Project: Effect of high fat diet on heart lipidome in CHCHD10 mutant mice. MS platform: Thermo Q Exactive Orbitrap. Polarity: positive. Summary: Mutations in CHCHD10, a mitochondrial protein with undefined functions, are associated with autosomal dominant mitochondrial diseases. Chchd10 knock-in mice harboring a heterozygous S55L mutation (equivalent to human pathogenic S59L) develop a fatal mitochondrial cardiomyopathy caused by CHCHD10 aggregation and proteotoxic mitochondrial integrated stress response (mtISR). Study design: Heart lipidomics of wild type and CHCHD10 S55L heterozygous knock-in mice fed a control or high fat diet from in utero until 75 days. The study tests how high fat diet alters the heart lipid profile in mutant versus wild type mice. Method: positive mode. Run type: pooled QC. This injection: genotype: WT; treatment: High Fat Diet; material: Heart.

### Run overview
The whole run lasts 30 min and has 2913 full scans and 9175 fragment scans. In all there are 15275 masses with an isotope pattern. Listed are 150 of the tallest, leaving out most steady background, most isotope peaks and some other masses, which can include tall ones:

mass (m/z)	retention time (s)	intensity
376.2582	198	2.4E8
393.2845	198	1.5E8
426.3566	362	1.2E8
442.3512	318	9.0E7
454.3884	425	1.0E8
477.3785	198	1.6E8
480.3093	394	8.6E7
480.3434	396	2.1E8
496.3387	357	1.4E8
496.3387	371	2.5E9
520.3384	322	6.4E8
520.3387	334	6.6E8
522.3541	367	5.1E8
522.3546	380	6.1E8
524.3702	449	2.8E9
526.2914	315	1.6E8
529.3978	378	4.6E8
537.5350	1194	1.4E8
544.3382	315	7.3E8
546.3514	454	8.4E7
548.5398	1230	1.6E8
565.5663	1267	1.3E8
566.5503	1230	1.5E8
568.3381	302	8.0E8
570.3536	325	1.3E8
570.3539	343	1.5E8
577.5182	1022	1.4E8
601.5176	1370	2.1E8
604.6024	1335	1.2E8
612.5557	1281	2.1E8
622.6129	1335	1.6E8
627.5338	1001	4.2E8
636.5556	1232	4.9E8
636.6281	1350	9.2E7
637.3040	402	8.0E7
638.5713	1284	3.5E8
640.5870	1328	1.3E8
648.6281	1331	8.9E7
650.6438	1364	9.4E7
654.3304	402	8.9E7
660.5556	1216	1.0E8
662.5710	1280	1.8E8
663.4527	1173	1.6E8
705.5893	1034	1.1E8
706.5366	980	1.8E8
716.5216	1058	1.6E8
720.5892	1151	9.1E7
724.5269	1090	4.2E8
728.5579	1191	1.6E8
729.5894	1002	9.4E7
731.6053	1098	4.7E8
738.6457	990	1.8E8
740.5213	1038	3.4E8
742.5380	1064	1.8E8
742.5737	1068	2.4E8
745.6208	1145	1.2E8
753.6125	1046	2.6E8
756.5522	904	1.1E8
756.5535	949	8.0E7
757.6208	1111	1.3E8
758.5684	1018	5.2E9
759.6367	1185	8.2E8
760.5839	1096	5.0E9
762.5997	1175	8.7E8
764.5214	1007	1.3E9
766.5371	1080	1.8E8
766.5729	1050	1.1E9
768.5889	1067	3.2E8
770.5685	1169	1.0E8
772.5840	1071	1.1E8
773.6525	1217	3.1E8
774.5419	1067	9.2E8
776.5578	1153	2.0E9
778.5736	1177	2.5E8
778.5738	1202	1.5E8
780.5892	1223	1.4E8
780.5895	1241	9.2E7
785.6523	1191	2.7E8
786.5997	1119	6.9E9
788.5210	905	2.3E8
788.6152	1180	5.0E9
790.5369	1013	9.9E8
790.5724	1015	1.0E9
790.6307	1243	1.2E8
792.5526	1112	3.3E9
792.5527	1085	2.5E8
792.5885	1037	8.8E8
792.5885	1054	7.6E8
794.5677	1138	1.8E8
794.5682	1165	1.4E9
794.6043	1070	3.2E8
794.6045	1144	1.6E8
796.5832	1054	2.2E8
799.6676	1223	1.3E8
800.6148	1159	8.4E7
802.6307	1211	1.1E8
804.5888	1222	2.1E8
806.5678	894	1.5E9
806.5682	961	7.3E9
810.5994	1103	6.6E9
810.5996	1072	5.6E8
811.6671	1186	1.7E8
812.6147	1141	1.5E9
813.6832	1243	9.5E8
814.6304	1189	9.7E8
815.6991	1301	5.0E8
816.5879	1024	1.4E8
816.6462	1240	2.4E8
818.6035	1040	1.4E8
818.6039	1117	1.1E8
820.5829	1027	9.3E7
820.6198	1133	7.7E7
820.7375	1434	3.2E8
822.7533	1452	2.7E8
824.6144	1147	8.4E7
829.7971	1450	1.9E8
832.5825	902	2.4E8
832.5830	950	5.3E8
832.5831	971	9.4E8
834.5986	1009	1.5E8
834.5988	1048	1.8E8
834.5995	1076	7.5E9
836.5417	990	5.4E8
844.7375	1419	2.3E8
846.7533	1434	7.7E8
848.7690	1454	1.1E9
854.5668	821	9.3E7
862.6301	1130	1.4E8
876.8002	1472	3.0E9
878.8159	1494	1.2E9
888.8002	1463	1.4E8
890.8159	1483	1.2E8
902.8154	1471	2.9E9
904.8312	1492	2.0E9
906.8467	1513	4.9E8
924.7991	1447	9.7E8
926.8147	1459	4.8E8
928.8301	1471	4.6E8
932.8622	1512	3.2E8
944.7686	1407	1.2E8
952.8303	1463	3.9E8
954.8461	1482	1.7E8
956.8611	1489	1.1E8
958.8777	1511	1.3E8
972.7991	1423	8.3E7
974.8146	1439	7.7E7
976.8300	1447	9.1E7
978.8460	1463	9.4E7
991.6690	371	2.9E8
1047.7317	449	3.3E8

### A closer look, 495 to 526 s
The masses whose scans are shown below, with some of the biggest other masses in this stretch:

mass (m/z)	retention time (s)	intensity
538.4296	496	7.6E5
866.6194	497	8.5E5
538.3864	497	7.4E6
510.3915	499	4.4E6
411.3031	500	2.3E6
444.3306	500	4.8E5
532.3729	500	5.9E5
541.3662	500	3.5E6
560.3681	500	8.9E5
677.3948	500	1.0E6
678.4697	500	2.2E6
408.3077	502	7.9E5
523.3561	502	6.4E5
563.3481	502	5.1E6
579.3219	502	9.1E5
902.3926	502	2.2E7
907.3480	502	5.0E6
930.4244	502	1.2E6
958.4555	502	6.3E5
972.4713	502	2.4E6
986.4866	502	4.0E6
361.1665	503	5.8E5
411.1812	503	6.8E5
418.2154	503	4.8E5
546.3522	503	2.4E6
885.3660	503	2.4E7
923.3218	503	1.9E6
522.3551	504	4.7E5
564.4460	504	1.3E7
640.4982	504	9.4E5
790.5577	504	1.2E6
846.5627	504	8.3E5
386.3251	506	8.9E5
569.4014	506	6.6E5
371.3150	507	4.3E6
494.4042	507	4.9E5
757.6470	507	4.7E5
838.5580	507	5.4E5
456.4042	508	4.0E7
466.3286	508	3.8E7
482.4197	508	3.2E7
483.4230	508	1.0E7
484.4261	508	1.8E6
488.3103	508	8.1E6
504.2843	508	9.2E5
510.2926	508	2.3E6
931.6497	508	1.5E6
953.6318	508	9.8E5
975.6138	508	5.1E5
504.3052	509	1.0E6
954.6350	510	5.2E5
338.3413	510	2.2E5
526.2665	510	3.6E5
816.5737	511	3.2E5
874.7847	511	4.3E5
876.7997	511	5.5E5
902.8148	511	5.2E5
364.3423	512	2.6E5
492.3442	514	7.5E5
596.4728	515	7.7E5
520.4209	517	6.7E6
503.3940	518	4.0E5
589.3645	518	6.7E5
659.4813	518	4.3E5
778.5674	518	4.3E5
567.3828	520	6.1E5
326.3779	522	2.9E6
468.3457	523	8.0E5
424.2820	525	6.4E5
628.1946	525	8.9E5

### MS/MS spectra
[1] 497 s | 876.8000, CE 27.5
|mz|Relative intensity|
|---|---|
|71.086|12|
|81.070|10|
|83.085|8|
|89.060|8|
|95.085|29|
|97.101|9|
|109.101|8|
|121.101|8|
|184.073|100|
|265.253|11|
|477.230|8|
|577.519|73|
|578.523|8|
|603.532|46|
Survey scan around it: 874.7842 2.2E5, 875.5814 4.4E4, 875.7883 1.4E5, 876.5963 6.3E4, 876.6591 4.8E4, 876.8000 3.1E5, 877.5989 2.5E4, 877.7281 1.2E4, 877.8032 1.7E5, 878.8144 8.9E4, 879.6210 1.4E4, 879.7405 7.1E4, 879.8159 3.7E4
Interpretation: Lipid: TG 52:2 (C55H102O6, [M+NH4]+).
Peak assignments: 71.086 C5H11+; 81.070 C6H9+; 83.085 C6H11+; 95.085 C7H11+; 97.101 C7H13+; 109.101 C8H13+; 121.101 C9H13+; 265.253 C18H33O+; 577.519 C37H69O4+; 603.532 C39H71O4+

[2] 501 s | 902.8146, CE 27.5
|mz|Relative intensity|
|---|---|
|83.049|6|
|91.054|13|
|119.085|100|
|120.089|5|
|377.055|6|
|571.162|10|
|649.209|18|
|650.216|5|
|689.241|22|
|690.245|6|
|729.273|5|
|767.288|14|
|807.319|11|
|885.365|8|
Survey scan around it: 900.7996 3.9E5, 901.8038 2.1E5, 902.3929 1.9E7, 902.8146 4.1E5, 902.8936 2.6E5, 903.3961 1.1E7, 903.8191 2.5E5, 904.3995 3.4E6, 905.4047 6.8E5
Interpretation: Ion formula probably C57H108NO6+. The spectrum may be mixed.
Peak assignments: 83.049 C5H7O+; 91.054 C7H7+; 119.085 C9H11+

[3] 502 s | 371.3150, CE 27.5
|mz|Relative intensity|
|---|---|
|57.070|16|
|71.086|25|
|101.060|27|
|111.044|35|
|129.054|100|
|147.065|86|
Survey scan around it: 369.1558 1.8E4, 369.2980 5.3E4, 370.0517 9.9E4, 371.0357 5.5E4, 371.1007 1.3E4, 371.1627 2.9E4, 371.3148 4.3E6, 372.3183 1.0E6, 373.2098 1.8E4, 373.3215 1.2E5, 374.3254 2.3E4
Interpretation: C22H42O4, seen as [M+H]+. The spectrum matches Di(2-ethylhexyl) adipate, C(C)CCC(CC)COC(=O)CCCCC(=O)OCC(CC)CCCC (MSI level 2). Belongs to Lipids and lipid-like molecules > Fatty Acyls.
Peak assignments: 57.070 C4H9+; 71.086 C5H11+; 101.060 C5H9O2+; 111.044 C6H7O2+; 129.054 C6H9O3+; 147.065 C6H11O4+

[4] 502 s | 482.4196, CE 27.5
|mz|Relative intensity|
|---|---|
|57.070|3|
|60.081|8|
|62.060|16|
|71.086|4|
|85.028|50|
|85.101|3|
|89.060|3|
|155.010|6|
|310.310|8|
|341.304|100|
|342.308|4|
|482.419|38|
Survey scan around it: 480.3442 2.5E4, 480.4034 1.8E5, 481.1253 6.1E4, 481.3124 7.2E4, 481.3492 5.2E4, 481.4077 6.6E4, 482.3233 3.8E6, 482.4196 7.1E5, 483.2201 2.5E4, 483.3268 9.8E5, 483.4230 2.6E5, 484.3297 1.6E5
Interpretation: The ion is C29H56NO4+. Class: Fatty Acyls.
Peak assignments: 60.081 C3H10N+; 62.060 C2H8NO+; 71.086 C5H11+; 85.028 C4H5O2+; 310.310 C20H40NO+; 341.304 C21H41O3+; 482.419 C29H56NO4+ (precursor)

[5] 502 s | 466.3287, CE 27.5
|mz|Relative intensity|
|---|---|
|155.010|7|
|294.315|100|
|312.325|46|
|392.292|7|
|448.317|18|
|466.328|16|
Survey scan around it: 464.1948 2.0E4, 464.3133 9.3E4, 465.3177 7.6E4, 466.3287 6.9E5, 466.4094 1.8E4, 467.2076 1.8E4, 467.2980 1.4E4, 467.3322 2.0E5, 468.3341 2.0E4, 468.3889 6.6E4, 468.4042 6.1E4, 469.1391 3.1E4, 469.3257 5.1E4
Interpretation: Likely formula C23H48NO6P ([M+H]+, ion C23H49NO6P+). Class: Glycerophospholipids.
Peak assignments: 155.010 C3H8O5P+; 294.315 C20H40N+; 312.325 C20H42NO+; 392.292 C20H43NO4P+; 448.317 C23H47NO5P+; 466.328 C23H49NO6P+ (precursor)

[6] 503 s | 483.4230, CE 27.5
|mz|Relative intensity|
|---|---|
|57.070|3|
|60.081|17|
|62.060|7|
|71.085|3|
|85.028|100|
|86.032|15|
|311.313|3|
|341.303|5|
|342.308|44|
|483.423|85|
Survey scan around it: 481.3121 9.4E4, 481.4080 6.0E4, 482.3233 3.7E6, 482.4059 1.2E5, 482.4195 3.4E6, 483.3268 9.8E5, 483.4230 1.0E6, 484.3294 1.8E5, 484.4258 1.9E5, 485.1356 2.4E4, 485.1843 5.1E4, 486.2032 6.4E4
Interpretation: The ion is C29H56NO4+. Class: Fatty Acyls. The selected precursor is its M+1 isotope peak.

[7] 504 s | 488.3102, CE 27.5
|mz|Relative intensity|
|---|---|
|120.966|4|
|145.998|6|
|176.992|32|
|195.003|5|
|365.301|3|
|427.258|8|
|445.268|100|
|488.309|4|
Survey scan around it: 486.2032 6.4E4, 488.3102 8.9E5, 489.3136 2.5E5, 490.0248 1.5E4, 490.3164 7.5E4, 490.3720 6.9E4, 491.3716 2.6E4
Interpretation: Comes out with scan 5, and the two masses fit one molecule, C23H48NO6P, as [M+H]+ there and [M+Na]+ here. That would make the ion C23H48NNaO6P+.
Peak assignments: 145.998 C2H6NNaO3P+; 176.992 C3H7NaO5P+; 195.003 C3H9NaO6P+; 427.258 C21H41NaO5P+; 445.268 C21H43NaO6P+; 488.309 C23H48NNaO6P+ (precursor)

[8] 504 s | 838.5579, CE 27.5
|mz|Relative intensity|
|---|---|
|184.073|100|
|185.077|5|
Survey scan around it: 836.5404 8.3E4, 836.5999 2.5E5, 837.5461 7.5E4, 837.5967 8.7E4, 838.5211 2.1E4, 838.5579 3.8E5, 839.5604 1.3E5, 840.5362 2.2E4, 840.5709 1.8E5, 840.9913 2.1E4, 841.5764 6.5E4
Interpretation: Ion formula probably C44H82NNaO10P+. Another ion of the same compound would help confirm this.

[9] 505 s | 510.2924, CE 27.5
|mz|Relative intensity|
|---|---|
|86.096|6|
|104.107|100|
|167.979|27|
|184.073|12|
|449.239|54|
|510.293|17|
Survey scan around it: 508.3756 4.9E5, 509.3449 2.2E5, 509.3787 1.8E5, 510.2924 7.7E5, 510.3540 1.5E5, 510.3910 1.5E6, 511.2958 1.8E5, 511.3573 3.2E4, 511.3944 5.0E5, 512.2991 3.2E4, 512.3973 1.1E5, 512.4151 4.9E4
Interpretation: Appears at about the same time as scan 5, and the two masses fit one molecule, C23H48NO6P, as [M+H]+ there and [M+2Na-H]+ here. From this scan alone: Candidate ion formulas, none certain: C27H41N3NaO5+ 0.35. By mass alone: 104.107 C5H14NO+, 86.096 C5H12N+. The spectrum may be mixed.

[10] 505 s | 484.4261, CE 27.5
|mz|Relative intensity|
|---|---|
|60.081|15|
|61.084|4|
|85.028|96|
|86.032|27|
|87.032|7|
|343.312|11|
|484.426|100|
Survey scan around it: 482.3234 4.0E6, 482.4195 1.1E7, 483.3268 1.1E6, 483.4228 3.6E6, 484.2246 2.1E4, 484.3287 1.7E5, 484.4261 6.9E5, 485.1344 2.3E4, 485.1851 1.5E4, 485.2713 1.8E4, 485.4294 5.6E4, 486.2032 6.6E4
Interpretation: Ion formula probably C29H56NO4+. The selected precursor is its M+2 isotope peak.

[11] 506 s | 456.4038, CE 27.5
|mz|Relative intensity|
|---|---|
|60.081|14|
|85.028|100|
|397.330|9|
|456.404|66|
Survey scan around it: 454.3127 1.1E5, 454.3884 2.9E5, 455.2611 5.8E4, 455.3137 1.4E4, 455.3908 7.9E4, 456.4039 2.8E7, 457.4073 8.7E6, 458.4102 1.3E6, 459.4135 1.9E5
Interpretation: acylcarnitine; CAR 20:0; C27H53NO4; [M+H]+. Branching and the place of the chain on the backbone are not determined.
Peak assignments: 60.081 C3H10N+; 85.028 C4H5O2+; 397.330 C24H45O4+; 456.404 C27H54NO4+ (precursor)

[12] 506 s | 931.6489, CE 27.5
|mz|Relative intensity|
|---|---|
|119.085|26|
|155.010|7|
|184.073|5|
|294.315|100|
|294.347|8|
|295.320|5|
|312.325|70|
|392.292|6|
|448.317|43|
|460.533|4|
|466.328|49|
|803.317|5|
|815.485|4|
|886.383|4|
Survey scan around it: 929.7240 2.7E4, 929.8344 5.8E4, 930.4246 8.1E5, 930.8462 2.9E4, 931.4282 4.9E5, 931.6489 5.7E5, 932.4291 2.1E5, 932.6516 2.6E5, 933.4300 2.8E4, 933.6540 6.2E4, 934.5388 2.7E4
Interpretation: Comes out with scan 5, and together they fit one molecule, C23H48NO6P, as [M+H]+ there and [2M+H]+ here. The ion is then C46H97N2O12P2+.
Peak assignments: 119.085 C9H11+; 155.010 C3H8O5P+; 294.315 C20H40N+; 312.325 C20H42NO+; 392.292 C20H43NO4P+; 448.317 C23H47NO5P+; 466.328 C23H49NO6P+

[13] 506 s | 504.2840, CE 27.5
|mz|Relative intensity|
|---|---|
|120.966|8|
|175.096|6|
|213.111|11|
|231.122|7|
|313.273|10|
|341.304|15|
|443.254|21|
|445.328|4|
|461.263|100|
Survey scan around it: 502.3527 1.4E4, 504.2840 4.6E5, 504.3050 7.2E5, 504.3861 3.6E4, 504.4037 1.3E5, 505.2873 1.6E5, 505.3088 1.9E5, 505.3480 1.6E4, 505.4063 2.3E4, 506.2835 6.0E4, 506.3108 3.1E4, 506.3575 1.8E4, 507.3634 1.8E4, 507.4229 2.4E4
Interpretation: Comes out with scan 5, and together they fit one molecule, C23H48NO6P, as [M+H]+ there and [M+K]+ here. So this ion is probably C23H48KNO6P+.

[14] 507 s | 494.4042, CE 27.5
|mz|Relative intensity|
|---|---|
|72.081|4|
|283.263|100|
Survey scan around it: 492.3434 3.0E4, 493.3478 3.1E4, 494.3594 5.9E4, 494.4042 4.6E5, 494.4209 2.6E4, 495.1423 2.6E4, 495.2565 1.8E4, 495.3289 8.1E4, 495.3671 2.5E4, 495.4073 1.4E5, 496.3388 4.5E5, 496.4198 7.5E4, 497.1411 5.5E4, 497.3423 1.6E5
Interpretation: The ion is C26H56NO7+. Much of the strong signal is not assigned to this ion.

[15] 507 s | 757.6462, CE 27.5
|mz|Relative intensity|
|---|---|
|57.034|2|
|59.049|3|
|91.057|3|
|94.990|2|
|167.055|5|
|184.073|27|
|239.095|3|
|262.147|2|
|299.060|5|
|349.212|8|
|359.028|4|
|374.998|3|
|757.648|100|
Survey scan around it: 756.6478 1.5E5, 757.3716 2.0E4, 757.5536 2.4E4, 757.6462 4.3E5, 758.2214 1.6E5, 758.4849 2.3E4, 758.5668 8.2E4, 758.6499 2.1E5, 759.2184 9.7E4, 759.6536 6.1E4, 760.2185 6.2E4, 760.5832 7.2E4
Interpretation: By mass alone: 59.049 C3H7O+, 57.034 C3H5O+.

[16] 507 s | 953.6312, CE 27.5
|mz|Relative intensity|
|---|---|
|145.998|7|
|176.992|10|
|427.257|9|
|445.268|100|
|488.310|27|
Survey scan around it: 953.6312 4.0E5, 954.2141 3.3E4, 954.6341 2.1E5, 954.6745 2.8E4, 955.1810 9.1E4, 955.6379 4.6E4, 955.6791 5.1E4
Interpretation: Appears at about the same time as scan 5, and together they fit one molecule, C23H48NO6P, as [M+H]+ there and [2M+Na]+ here. A weak lead: LPE O-18:1, C23H48NO6P, [2M+Na]+. Another ion of the same compound would help confirm this.
Peak assignments: 145.998 C2H6NNaO3P+; 176.992 C3H7NaO5P+; 488.310 C23H48NNaO6P+

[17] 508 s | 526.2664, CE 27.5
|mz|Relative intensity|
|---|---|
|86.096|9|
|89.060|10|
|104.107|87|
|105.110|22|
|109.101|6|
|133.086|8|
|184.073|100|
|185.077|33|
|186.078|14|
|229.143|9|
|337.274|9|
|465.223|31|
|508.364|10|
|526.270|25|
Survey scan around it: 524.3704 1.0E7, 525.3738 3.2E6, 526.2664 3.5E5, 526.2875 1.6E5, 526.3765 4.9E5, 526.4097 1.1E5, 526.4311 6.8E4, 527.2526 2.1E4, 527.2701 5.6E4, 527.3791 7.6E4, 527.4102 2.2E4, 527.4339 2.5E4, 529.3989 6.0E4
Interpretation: The ion is C23H47KNNaO6P+. Another ion of the same compound would help confirm this.
Peak assignments: 86.096 C5H12N+; 104.107 C5H14NO+; 109.101 C8H13+; 526.270 C23H47KNNaO6P+ (precursor)

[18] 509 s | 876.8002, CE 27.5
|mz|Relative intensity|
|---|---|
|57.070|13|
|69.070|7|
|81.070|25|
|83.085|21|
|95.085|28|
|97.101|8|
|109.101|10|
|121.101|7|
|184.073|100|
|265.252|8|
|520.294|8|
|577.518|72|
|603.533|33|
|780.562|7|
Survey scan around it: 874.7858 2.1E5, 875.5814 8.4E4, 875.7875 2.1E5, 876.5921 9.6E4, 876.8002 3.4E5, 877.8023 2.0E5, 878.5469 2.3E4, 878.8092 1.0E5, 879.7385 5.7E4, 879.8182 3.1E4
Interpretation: [M+NH4]+ of TG 52:2, C55H102O6 (rule-based lipid annotation).
Peak assignments: 57.070 C4H9+; 69.070 C5H9+; 81.070 C6H9+; 83.085 C6H11+; 95.085 C7H11+; 97.101 C7H13+; 109.101 C8H13+; 121.101 C9H13+; 265.252 C18H33O+; 577.518 C37H69O4+; 603.533 C39H71O4+

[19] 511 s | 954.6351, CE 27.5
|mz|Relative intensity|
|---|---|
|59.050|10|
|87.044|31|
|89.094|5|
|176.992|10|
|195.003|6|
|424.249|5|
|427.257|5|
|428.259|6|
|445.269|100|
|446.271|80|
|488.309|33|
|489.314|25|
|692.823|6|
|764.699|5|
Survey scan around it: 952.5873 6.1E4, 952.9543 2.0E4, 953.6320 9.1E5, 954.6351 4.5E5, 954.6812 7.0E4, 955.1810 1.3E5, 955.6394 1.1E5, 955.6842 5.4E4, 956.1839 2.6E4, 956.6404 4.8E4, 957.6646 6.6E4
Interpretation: By mass alone: 87.044 C4H7O2+, 59.050 C3H7O+.

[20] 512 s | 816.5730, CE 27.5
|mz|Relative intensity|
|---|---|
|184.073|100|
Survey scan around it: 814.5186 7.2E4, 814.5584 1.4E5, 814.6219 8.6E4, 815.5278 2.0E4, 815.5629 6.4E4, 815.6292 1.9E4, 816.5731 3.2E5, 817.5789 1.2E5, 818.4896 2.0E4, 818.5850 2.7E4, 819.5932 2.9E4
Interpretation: Likely the lipid PC 36:3;O2 (C44H82NO10P, [M+H]+).

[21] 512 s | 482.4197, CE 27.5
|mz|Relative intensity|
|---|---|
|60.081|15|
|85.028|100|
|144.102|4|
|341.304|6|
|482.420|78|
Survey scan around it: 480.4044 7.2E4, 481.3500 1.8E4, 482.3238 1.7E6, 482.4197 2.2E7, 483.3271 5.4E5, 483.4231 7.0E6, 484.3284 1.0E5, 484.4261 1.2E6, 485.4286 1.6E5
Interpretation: Fragments are those of a acylcarnitine. Mass fits CAR 22:1, C29H55NO4, as [M+H]+.
Peak assignments: 60.081 C3H10N+; 85.028 C4H5O2+; 341.304 C21H41O3+; 482.420 C29H56NO4+ (precursor)

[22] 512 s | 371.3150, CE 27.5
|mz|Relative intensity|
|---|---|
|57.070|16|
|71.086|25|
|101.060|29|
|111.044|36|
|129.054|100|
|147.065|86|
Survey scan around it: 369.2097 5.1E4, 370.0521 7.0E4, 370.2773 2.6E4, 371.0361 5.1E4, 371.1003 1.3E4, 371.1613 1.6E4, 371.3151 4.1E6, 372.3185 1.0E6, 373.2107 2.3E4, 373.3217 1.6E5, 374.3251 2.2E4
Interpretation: Di(2-ethylhexyl) adipate, C22H42O4, [M+H]+, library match (level 2). SMILES CCCCC(CC)COC(=O)CCCCC(=O)OCC(CC)CCCC. (Lipids and lipid-like molecules / Fatty Acyls).
Peak assignments: 57.070 C4H9+; 71.086 C5H11+; 101.060 C5H9O2+; 111.044 C6H7O2+; 129.054 C6H9O3+; 147.065 C6H11O4+

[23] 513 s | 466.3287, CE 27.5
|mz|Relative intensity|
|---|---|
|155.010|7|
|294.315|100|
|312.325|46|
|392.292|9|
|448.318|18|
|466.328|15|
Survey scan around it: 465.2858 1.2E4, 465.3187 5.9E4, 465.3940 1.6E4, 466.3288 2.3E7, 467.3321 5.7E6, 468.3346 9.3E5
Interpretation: Elutes with scan 16, and together they fit one molecule, C23H48NO6P, as [2M+Na]+ there and [M+H]+ here. That would make the ion C23H49NO6P+.
Peak assignments: 155.010 C3H8O5P+; 294.315 C20H40N+; 312.325 C20H42NO+; 392.292 C20H43NO4P+; 448.318 C23H47NO5P+; 466.328 C23H49NO6P+ (precursor)

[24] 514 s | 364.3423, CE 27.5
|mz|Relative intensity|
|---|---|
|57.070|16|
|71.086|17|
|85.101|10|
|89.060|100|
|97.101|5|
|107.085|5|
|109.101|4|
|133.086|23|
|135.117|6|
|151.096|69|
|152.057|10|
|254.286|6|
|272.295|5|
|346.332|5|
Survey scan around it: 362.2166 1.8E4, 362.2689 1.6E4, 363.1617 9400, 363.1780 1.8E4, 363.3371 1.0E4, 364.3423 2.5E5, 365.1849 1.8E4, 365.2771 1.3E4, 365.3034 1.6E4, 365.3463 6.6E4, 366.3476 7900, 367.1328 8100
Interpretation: [M+NH4]+ of C20H42O4; a weak lead is 2-[2-(2-tetradecoxyethoxy)ethoxy]ethanol, CCCCCCCCCCCCCCOCCOCCOCCO or something close to it. Class: Organooxygen compounds.
Peak assignments: 57.070 C4H9+; 71.086 C5H11+; 85.101 C6H13+; 97.101 C7H13+; 107.085 C8H11+; 109.101 C8H13+; 135.117 C10H15+; 151.096 C6H15O4+; 272.295 C17H38NO+; 346.332 C20H44NO3+

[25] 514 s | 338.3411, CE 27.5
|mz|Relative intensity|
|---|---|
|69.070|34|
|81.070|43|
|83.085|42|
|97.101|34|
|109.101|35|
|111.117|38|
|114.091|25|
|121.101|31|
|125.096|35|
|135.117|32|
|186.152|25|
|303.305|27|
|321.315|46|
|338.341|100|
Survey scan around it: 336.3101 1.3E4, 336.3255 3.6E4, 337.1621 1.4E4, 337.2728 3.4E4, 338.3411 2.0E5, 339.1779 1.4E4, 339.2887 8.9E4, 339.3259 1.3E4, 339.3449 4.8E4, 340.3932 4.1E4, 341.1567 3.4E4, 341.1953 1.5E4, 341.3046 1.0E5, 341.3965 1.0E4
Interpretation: The ion is C22H44NO+. Class: Fatty Acyls.
Peak assignments: 69.070 C5H9+; 81.070 C6H9+; 83.085 C6H11+; 97.101 C7H13+; 109.101 C8H13+; 111.117 C8H15+; 114.091 C6H12NO+; 121.101 C9H13+; 125.096 C8H13O+; 135.117 C10H15+; 303.305 C22H39+; 321.315 C22H41O+; 338.341 C22H44NO+ (precursor)

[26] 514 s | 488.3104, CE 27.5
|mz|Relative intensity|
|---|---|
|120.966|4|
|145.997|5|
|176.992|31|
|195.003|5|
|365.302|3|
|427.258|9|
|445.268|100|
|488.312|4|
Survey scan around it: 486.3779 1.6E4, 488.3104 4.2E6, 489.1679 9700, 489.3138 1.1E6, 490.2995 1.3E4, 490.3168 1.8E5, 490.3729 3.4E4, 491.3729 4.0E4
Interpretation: Comes out with scan 16, and together they fit one molecule, C23H48NO6P, as [2M+Na]+ there and [M+Na]+ here. The ion is then C23H48NNaO6P+.
Peak assignments: 145.997 C2H6NNaO3P+; 176.992 C3H7NaO5P+; 195.003 C3H9NaO6P+; 427.258 C21H41NaO5P+; 445.268 C21H43NaO6P+; 488.312 C23H48NNaO6P+ (precursor)

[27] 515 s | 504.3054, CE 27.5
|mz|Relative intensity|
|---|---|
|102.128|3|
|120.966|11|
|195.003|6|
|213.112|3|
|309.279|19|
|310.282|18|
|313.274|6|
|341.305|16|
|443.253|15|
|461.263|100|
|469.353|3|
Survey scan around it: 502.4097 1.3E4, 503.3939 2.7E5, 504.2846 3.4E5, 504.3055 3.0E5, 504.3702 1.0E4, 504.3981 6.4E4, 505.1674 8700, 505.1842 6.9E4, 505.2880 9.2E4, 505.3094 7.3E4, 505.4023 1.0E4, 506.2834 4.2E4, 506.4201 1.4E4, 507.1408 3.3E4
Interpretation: [M+Na]+ of C23H48NO7P. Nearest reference: LPE 18:0; the fit is partial. Compound class: lysophosphatidylethanolamine.
Peak assignments: 195.003 C3H9NaO6P+; 341.305 C21H41O3+; 443.253 C21H41NaO6P+; 461.263 C21H43NaO7P+

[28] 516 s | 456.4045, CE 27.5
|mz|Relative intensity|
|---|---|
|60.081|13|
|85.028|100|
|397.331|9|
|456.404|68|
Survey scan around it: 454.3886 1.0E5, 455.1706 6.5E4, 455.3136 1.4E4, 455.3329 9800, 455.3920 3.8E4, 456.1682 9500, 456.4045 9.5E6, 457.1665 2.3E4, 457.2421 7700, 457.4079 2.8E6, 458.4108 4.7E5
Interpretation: Fragments are those of a acylcarnitine. Mass fits CAR 20:0, C27H53NO4, as [M+H]+. The spectrum gives chain length, not branching or attachment site.
Peak assignments: 60.081 C3H10N+; 85.028 C4H5O2+; 397.331 C24H45O4+; 456.404 C27H54NO4+ (precursor)

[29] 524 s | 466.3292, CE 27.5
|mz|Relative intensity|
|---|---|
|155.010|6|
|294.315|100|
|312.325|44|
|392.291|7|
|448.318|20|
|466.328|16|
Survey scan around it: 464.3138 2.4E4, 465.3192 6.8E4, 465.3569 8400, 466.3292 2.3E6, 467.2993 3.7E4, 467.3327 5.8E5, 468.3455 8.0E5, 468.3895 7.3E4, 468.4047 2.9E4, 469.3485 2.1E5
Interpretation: This mass peaks at the same time as that of scan 16, and the two masses fit one molecule, C23H48NO6P, as [2M+Na]+ there and [M+H]+ here. The ion is then C23H49NO6P+.
Peak assignments: 155.010 C3H8O5P+; 294.315 C20H40N+; 312.325 C20H42NO+; 392.291 C20H43NO4P+; 448.318 C23H47NO5P+; 466.328 C23H49NO6P+ (precursor)

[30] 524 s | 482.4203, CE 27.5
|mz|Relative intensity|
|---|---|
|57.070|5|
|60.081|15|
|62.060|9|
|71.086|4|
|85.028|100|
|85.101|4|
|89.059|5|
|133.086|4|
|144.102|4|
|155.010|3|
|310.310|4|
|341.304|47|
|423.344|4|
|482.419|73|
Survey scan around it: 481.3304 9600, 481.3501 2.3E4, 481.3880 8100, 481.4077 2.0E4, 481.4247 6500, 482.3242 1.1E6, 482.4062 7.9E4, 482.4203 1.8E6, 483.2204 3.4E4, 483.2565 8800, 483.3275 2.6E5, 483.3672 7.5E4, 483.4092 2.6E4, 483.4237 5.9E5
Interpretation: acylcarnitine; CAR 22:1; C29H55NO4; [M+H]+.
Peak assignments: 57.070 C4H9+; 60.081 C3H10N+; 62.060 C2H8NO+; 71.086 C5H11+; 85.028 C4H5O2+; 144.102 C7H14NO2+; 310.310 C20H40NO+; 341.304 C21H41O3+; 482.419 C29H56NO4+ (precursor)

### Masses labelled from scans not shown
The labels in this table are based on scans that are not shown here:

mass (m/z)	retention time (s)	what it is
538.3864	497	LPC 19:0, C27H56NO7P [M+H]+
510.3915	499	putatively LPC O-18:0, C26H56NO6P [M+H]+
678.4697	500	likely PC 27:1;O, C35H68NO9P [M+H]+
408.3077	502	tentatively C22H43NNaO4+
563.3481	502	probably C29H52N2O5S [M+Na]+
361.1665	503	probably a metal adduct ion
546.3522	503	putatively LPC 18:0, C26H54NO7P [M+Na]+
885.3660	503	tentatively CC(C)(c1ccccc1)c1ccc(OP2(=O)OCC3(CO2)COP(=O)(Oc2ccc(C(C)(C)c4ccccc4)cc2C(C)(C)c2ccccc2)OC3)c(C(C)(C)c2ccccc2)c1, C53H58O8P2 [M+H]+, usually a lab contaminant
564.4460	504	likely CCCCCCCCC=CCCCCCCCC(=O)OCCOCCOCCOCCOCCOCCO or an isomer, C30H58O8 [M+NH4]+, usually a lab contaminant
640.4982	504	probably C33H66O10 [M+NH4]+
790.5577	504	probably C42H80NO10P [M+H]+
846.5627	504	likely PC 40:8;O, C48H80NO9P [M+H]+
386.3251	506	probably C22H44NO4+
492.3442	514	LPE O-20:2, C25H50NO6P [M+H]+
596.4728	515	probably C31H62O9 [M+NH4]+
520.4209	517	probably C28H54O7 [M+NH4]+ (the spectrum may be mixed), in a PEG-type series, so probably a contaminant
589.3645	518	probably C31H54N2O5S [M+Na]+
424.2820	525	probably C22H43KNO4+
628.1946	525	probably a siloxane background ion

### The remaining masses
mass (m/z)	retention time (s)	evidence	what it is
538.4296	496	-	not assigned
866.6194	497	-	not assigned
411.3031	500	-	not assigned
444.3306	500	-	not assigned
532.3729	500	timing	probably [M+Na]+ of the molecule that gives 510.3915 (putatively LPC O-18:0)
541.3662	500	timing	probably [M+H]+ of the molecule that gives 563.3481 (C29H52N2O5S)
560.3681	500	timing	probably [M+Na]+ of the molecule that gives 538.3864 (LPC 19:0)
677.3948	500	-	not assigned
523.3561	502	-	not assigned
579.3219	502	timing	probably [M+K]+ of the molecule that gives 563.3481 (C29H52N2O5S)
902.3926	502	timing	probably [M+NH4]+ of the molecule that gives 885.3660 (C53H58O8P2), usually a lab contaminant
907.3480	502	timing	probably [M+Na]+ of the molecule that gives 885.3660 (C53H58O8P2), usually a lab contaminant
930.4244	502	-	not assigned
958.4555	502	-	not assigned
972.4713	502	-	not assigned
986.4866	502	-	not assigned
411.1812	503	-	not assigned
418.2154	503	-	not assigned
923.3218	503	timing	probably [M+K]+ of the molecule that gives 885.3660 (C53H58O8P2), usually a lab contaminant
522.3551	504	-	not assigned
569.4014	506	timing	probably [M+Na]+ of the molecule that gives 564.4460 (likely CCCCCCCCC=CCCCCCCCC(=O)OCCOCCOCCOCCOCCOCCO or an isomer), usually a lab contaminant
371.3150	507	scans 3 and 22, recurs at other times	putatively Di(2-ethylhexyl) adipate, C22H42O4 [M+H]+, usually a lab contaminant (perhaps background, or a peak's tail)
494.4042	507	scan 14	probably C26H56NO7+ (the spectrum may be mixed)
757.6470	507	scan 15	not assigned
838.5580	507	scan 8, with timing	probably [M+Na]+ of the molecule that gives 816.5737 (likely PC 36:3;O2)
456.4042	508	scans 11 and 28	CAR 20:0, C27H53NO4 [M+H]+
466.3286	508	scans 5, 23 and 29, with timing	probably [M+H]+ of the molecule that gives 953.6318 (tentatively LPE O-18:1)
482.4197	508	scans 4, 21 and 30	CAR 22:1, C29H55NO4 [M+H]+
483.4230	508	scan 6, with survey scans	probably an isotope peak of 482.4197
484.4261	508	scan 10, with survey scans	probably an isotope peak of 482.4197
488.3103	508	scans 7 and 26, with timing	probably [M+Na]+ of the molecule that gives 953.6318 (tentatively LPE O-18:1)
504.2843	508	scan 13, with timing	probably [M+K]+ of the molecule that gives 953.6318 (tentatively LPE O-18:1)
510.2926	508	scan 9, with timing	probably [M+2Na-H]+ of the molecule that gives 953.6318 (tentatively LPE O-18:1)
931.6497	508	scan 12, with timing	probably [2M+H]+ of the molecule that gives 953.6318 (tentatively LPE O-18:1)
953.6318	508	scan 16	tentatively LPE O-18:1, C23H48NO6P [2M+Na]+
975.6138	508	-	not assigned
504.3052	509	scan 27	tentatively LPE 18:0 or an isomer, C23H48NO7P [M+Na]+
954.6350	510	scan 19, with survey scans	probably an isotope peak of 953.6318
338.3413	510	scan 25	C22H44NO+
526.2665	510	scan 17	probably C23H47KNNaO6P+
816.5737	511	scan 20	likely PC 36:3;O2, C44H82NO10P [M+H]+
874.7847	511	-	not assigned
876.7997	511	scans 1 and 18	TG 52:2, C55H102O6 [M+NH4]+
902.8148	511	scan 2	tentatively C57H108NO6+ (the spectrum may be mixed)
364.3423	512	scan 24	tentatively 2-[2-(2-tetradecoxyethoxy)ethoxy]ethanol or an isomer, C20H42O4 [M+NH4]+, usually a lab contaminant
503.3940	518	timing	probably [M+H]+ of the molecule that gives 520.4209 (C28H54O7), in a PEG-type series, so probably a contaminant
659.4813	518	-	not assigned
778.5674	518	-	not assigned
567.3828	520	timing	probably [M+H]+ of the molecule that gives 589.3645 (C31H54N2O5S)
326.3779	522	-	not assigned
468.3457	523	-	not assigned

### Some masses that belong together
- At 497 s, 2 masses probably come from one molecule, LPC 19:0 (C27H56NO7P): 538.3864 [M+H]+ and 560.3681 [M+Na]+.
- At 499 s, 2 masses probably come from one molecule, putatively LPC O-18:0 (C26H56NO6P): 510.3915 [M+H]+ and 532.3729 [M+Na]+.
- At 502 s, 3 masses probably come from one molecule, C29H52N2O5S: 563.3481 [M+Na]+, 541.3662 [M+H]+ and 579.3219 [M+K]+.
- At 503 s, 4 masses probably come from one molecule, tentatively CC(C)(c1ccccc1)c1ccc(OP2(=O)OCC3(CO2)COP(=O)(Oc2ccc(C(C)(C)c4ccccc4)cc2C(C)(C)c2ccccc2)OC3)c(C(C)(C)c2ccccc2)c1 (C53H58O8P2), usually a lab contaminant: 885.3660 [M+H]+, 907.3480 [M+Na]+, 902.3926 [M+NH4]+ and 923.3218 [M+K]+.
- At 504 s, 2 masses probably come from one molecule, likely CCCCCCCCC=CCCCCCCCC(=O)OCCOCCOCCOCCOCCOCCO or an isomer (C30H58O8), usually a lab contaminant: 564.4460 [M+NH4]+ and 569.4014 [M+Na]+.
- At 508 s, 6 masses probably come from one molecule, tentatively LPE O-18:1 (C23H48NO6P): 953.6318 [2M+Na]+, 466.3286 [M+H]+, 488.3103 [M+Na]+, 504.2843 [M+K]+, 510.2926 [M+2Na-H]+ and 931.6497 [2M+H]+.
- At 511 s, 2 masses probably come from one molecule, likely PC 36:3;O2 (C44H82NO10P): 816.5737 [M+H]+ and 838.5580 [M+Na]+.
- At 517 s, 2 masses probably come from one molecule, C28H54O7, in a PEG-type series, so probably a contaminant: 520.4209 [M+NH4]+ and 503.3940 [M+H]+.
- At 518 s, 2 masses probably come from one molecule, C31H54N2O5S: 589.3645 [M+Na]+ and 567.3828 [M+H]+.